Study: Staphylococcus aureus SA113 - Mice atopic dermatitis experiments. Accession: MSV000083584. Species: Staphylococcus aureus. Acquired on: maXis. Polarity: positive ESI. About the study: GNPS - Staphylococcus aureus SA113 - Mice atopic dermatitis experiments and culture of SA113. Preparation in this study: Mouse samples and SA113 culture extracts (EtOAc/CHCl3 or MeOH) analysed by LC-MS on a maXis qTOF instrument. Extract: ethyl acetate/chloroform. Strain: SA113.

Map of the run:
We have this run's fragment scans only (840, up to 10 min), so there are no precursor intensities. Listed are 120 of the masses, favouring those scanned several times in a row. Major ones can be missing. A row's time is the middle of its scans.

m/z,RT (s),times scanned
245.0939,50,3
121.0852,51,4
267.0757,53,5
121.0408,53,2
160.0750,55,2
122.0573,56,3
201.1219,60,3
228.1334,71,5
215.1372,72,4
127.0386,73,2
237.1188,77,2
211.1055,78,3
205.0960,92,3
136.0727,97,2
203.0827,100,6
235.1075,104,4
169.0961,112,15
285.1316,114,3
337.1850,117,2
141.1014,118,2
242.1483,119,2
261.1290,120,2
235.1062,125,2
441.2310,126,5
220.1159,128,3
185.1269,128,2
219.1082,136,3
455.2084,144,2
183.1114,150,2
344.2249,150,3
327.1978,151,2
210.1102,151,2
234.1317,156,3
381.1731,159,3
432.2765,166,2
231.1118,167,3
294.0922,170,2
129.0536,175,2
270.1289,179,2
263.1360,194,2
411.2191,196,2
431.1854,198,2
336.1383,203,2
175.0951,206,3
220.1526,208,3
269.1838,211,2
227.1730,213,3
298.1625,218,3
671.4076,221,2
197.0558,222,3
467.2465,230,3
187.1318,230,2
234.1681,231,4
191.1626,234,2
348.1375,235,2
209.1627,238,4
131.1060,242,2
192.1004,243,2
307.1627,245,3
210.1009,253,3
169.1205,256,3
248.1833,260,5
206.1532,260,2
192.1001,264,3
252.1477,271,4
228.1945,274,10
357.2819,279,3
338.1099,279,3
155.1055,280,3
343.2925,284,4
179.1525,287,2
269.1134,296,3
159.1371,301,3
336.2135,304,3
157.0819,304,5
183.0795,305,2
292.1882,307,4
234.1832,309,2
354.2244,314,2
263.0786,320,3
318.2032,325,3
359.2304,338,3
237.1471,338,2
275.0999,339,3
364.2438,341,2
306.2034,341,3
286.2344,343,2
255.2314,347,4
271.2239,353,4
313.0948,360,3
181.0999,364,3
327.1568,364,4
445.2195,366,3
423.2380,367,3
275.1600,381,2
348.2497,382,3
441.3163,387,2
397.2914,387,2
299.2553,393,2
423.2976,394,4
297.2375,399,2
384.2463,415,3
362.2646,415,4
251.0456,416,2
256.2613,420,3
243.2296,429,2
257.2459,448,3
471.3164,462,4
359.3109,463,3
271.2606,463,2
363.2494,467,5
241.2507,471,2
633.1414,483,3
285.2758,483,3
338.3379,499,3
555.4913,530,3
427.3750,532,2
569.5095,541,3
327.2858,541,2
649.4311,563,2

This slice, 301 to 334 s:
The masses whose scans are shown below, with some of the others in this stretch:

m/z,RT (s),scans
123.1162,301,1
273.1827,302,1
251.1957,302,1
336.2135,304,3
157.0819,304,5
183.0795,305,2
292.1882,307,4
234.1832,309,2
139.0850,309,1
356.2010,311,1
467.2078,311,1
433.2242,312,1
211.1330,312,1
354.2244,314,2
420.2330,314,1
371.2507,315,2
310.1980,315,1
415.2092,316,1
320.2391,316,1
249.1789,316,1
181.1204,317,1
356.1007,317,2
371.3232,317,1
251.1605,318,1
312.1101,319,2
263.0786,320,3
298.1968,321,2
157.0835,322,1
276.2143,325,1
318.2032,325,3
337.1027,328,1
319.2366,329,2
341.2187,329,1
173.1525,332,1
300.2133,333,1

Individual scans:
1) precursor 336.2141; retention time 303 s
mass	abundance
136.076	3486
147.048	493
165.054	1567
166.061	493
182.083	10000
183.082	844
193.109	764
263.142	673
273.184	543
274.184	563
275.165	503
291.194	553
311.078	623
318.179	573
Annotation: Fragments: 291.194 C18H27O3+, 273.184 C18H25O2+, 183.082 C13H11O+, 182.083 C9H12NO3+, 165.054 C9H9O3+, 136.076 C8H10NO+. Tentatively C10:0 N-Acyl Tyrosine, CCCCCCCCCC(=O)NC(Cc1ccc(O)cc1)C(=O)O (C19H29NO4, [M+H]+). (p = 0.60). Class: Carboxylic acids and derivatives.
Ranked candidates for C19H29NO4 [M+H]+: C10:0 N-Acyl Tyrosine, CCCCCCCCCC(=O)NC(Cc1ccc(O)cc1)C(=O)O 0.60; other 0.40

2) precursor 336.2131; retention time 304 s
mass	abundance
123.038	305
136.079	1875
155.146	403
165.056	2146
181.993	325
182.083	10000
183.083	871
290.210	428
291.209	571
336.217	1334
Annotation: [M+H]+ of C19H29NO4, probably C10:0 N-Acyl Tyrosine, CCCCCCCCCC(=O)NC(Cc1ccc(O)cc1)C(=O)O. A better scan would help confirm this. (p = 0.71).
Ranked candidates for C19H29NO4 [M+H]+: C10:0 N-Acyl Tyrosine, CCCCCCCCCC(=O)NC(Cc1ccc(O)cc1)C(=O)O 0.71; other 0.29

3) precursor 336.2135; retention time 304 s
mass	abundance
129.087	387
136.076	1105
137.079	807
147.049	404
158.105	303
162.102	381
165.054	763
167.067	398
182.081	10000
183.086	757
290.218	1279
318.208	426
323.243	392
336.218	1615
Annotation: [M+H]+ of C19H29NO4, probably C10:0 N-Acyl Tyrosine, CCCCCCCCCC(=O)NC(Cc1ccc(O)cc1)C(=O)O. (p = 0.71). Class: Carboxylic acids and derivatives. A better scan would help confirm this.
Ranked candidates for C19H29NO4 [M+H]+: C10:0 N-Acyl Tyrosine, CCCCCCCCCC(=O)NC(Cc1ccc(O)cc1)C(=O)O 0.71; other 0.29

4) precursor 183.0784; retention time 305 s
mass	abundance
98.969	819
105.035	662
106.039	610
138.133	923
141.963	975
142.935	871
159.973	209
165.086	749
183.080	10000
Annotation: Tentative composition C13H11O+.

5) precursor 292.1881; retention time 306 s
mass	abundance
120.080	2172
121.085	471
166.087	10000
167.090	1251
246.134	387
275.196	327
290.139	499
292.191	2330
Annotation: Tentative formulas, best first: C17H26NO3+, score 0.91. Top candidate: [M+H]+ of C17H25NO3. If C17H26NO3+: assigned product ions: 166.087 C9H12NO2+, 120.080 C8H10N+. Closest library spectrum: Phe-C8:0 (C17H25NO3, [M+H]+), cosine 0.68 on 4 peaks; too weak to name it.

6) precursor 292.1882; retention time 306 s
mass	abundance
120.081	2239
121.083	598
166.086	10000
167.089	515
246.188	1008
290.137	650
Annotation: Fragment formulas: 166.086 C9H12NO2+, 120.081 C8H10N+. Tentatively Phe-C8:0, CCCCCCCC(=O)NC(Cc1ccccc1)C(=O)O (C17H25NO3, [M+H]+). (p = 0.53).
Ranked candidates for C17H25NO3 [M+H]+: Phe-C8:0, CCCCCCCC(=O)NC(Cc1ccccc1)C(=O)O 0.53; other 0.47

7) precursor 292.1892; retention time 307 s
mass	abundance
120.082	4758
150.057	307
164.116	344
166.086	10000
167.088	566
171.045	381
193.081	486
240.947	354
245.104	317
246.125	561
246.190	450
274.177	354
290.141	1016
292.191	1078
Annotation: Tentative formulas, best first: C17H26NO3+, score 0.92. Top candidate: [M+H]+ of C17H25NO3. If C17H26NO3+: peaks explained: 166.086 C9H12NO2+, 120.082 C8H10N+. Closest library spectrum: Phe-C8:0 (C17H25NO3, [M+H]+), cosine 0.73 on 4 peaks; too weak to name it.

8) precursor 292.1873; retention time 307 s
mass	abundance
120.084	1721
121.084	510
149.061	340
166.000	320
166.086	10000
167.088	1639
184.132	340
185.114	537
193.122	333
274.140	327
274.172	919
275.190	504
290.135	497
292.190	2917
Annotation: Tentative formulas, best first: C17H26NO3+, score 0.48.

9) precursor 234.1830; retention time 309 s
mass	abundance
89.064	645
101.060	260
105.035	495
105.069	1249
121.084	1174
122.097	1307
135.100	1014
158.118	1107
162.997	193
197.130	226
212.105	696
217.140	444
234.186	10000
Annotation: Fragment formulas: 122.097 C8H12N+, 105.069 C8H9+, 105.035 C7H5O+. C15H24NO+; most likely C15H23NO as [M+H]+. No structure assigned.

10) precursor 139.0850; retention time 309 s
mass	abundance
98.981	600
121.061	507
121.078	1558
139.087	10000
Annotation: Tentative composition C7H11N2O+. (p = 0.61).
Ranked candidates for C7H10N2O [M+H]+: (5-cyclopropyl-1H-imidazol-2-yl)methanol, OCc1ncc(C2CC2)[nH]1 0.11; (4-amino-5-methyl-3-pyridinyl)methanol, Cc1cncc(CO)c1N 0.04; (2-cyclopropyl-1H-imidazol-5-yl)methanol, OCc1cnc(C2CC2)[nH]1 0.03; other 0.82

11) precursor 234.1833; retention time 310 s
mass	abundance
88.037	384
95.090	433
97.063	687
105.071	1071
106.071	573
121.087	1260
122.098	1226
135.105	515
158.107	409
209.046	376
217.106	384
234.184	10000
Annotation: Fragments: 122.098 C8H12N+, 105.071 C8H9+. C15H24NO+; most likely C15H23NO as [M+H]+. No structure assigned.

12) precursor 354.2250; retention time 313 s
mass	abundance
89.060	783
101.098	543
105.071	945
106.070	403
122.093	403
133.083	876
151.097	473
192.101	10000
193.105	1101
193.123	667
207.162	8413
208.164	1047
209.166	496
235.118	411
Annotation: Fragments with one fitting formula: 105.071 C8H9+, 101.098 C6H13O+, 89.060 C4H9O2+.

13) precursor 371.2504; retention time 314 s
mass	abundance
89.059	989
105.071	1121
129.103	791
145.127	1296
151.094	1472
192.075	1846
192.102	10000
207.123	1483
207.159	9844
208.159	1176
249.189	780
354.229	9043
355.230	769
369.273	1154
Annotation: Mass differences fit NH3 to 354.229. Fragments with one fitting formula: 105.071 C8H9+, 89.059 C4H9O2+. Tentative formulas, best first: C19H35N2O5+, score 0.20.

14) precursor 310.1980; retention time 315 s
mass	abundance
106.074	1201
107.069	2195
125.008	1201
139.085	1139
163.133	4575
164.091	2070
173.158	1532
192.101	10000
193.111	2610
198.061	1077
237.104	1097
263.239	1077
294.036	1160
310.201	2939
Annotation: Tentative formulas, best first: C17H28NO4+, score 0.28.

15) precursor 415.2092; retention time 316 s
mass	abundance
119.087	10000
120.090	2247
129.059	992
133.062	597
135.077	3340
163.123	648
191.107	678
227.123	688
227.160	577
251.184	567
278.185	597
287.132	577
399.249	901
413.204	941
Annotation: C24H31O6+; most likely C24H30O6 as [M+H]+. No structure assigned. (p = 0.79)

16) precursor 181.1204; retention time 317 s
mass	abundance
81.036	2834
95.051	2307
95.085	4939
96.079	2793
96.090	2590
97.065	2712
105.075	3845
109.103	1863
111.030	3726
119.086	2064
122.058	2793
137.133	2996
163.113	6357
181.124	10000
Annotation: Mass differences fit CO2 to 137.133. Assigned ions: 163.113 C11H15O+, 95.085 C7H11+. C11H17O2+; most likely C11H16O2 as [M+H]+. No structure assigned.

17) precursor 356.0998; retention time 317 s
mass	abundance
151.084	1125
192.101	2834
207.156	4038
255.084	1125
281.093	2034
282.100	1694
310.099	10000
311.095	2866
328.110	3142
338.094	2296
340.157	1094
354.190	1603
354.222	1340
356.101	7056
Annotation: Mass differences fit H2O to 338.094, CO to 328.110, CH2O2 to 310.099.

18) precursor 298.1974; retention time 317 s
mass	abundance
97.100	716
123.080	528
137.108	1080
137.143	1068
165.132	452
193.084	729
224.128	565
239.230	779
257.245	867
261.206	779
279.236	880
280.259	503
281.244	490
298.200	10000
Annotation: Fragments with one fitting formula: 137.108 C8H13N2+, 97.100 C7H13+.

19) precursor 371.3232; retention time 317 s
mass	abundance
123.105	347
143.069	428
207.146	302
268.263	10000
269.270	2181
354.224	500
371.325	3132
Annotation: Tentative composition C21H43N2O3+. A better scan would help confirm this. (p = 0.75)

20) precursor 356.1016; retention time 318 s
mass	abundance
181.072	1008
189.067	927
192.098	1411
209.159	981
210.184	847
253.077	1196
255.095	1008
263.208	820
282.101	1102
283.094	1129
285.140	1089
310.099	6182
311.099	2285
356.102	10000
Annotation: Mass differences fit CH2O2 to 310.099. Tentative formulas, best first: C18H18N3O3S+, score 0.17.

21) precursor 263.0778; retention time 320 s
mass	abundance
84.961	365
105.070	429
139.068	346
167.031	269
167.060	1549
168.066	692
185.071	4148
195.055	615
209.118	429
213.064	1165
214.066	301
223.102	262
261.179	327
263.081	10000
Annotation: Tentative formulas, best first: C9H16N2O5P+, score 0.21.

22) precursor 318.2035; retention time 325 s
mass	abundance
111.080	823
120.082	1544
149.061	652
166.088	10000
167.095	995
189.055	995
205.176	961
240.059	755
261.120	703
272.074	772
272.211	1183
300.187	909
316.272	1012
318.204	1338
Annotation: Assigned product ions: 189.055 C11H9O3+, 166.088 C9H12NO2+, 149.061 C9H9O2+, 120.082 C8H10N+, 111.080 C7H11O+. Tentative composition C19H28NO3+. (p = 0.81) Class: Carboxylic acids and derivatives.

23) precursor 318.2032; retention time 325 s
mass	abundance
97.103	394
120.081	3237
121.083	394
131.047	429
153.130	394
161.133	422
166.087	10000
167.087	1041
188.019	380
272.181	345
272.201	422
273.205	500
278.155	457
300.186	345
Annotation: Ion formula C19H28NO3+; adduct and structure open. (p = 0.95) Class: Carboxylic acids and derivatives. A better scan would help confirm this.

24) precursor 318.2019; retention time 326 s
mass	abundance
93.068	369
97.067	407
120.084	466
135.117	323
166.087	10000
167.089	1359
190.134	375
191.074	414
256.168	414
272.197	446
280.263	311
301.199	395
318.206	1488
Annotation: Fragment formulas: 256.168 C17H22NO+, 166.087 C9H12NO2+. Tentative composition C19H28NO3+. (p = 0.60)

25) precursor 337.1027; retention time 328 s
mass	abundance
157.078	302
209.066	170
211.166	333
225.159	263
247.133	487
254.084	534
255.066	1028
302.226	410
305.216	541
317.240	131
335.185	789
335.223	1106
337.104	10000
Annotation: Ion formula C18H18NaO5+; adduct and structure open. Another ion of the same compound would help confirm this.

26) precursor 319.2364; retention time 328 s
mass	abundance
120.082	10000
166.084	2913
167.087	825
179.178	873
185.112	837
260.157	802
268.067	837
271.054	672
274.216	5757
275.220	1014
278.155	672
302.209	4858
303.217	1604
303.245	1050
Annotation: Mass differences fit CH3NO to 274.216. Assigned ions: 302.209 C19H28NO2+, 274.216 C18H28NO+, 120.082 C8H10N+. C19H31N2O2+; most likely C19H30N2O2 as [M+H]+. No structure assigned. (p = 0.80) Class: Carboxylic acids and derivatives.

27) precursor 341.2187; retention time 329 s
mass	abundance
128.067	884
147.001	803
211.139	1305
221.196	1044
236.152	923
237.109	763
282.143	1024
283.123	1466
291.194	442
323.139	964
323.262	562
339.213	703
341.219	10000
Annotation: Elutes with scan 26, and together they fit one molecule, C19H30N2O2, as [M+H]+ there and [M+Na]+ here. That would make the ion C19H30N2NaO2+.

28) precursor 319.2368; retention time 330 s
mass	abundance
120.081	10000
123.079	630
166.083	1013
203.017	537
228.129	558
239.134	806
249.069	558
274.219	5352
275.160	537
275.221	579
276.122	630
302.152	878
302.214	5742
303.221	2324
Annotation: Mass differences fit NH3 to 302.214, CH3NO to 274.219. Assigned ions: 302.214 C19H28NO2+, 120.081 C8H10N+. C19H31N2O2+; most likely C19H30N2O2 as [M+H]+. No structure assigned. (p = 0.82)

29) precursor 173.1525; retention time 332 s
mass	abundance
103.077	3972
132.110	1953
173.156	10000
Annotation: C10H21O2+; most likely C10H20O2 as [M+H]+. No structure assigned. A better scan would help confirm this. (p = 0.88).
Ranked candidates for C10H20O2 [M+H]+: Capric acid, CCCCCCCCCC(=O)O 0.35; Methyl nonanoate, CCCCCCCCC(=O)OC 0.18; Octyl acetate, CCCCCCCCOC(C)=O 0.11; other 0.36

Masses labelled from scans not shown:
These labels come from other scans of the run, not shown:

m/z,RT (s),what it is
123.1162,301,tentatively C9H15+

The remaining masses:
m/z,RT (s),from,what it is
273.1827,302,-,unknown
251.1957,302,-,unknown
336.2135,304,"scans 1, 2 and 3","likely C10:0 N-Acyl Tyrosine, C19H29NO4 [M+H]+"
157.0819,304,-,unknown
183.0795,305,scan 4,tentatively C13H11O+
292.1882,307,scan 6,"tentatively Phe-C8:0, C17H25NO3 [M+H]+"
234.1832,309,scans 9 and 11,probably C15H23NO [M+H]+
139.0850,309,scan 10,tentatively C7H11N2O+
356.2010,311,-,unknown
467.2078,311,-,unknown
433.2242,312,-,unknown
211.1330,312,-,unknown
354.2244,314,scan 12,unknown
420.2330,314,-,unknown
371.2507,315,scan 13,unknown
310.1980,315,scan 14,unknown
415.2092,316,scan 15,probably C24H30O6 [M+H]+
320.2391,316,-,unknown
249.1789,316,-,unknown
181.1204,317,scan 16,probably C11H16O2 [M+H]+
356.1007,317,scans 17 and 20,unknown
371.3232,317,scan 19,tentatively C21H43N2O3+
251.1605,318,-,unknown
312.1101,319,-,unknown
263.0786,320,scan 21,unknown
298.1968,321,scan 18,unknown
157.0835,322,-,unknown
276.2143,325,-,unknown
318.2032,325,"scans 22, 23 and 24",tentatively C19H28NO3+
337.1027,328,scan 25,probably C18H18NaO5+
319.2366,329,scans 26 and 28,probably C19H30N2O2 [M+H]+
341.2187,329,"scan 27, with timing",probably [M+Na]+ of the molecule that gives 319.2366 (C19H30N2O2)
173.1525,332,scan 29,probably C10H20O2 [M+H]+
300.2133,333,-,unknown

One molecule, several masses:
- At 329 s, 2 masses probably come from one molecule, C19H30N2O2: 319.2366 [M+H]+ and 341.2187 [M+Na]+.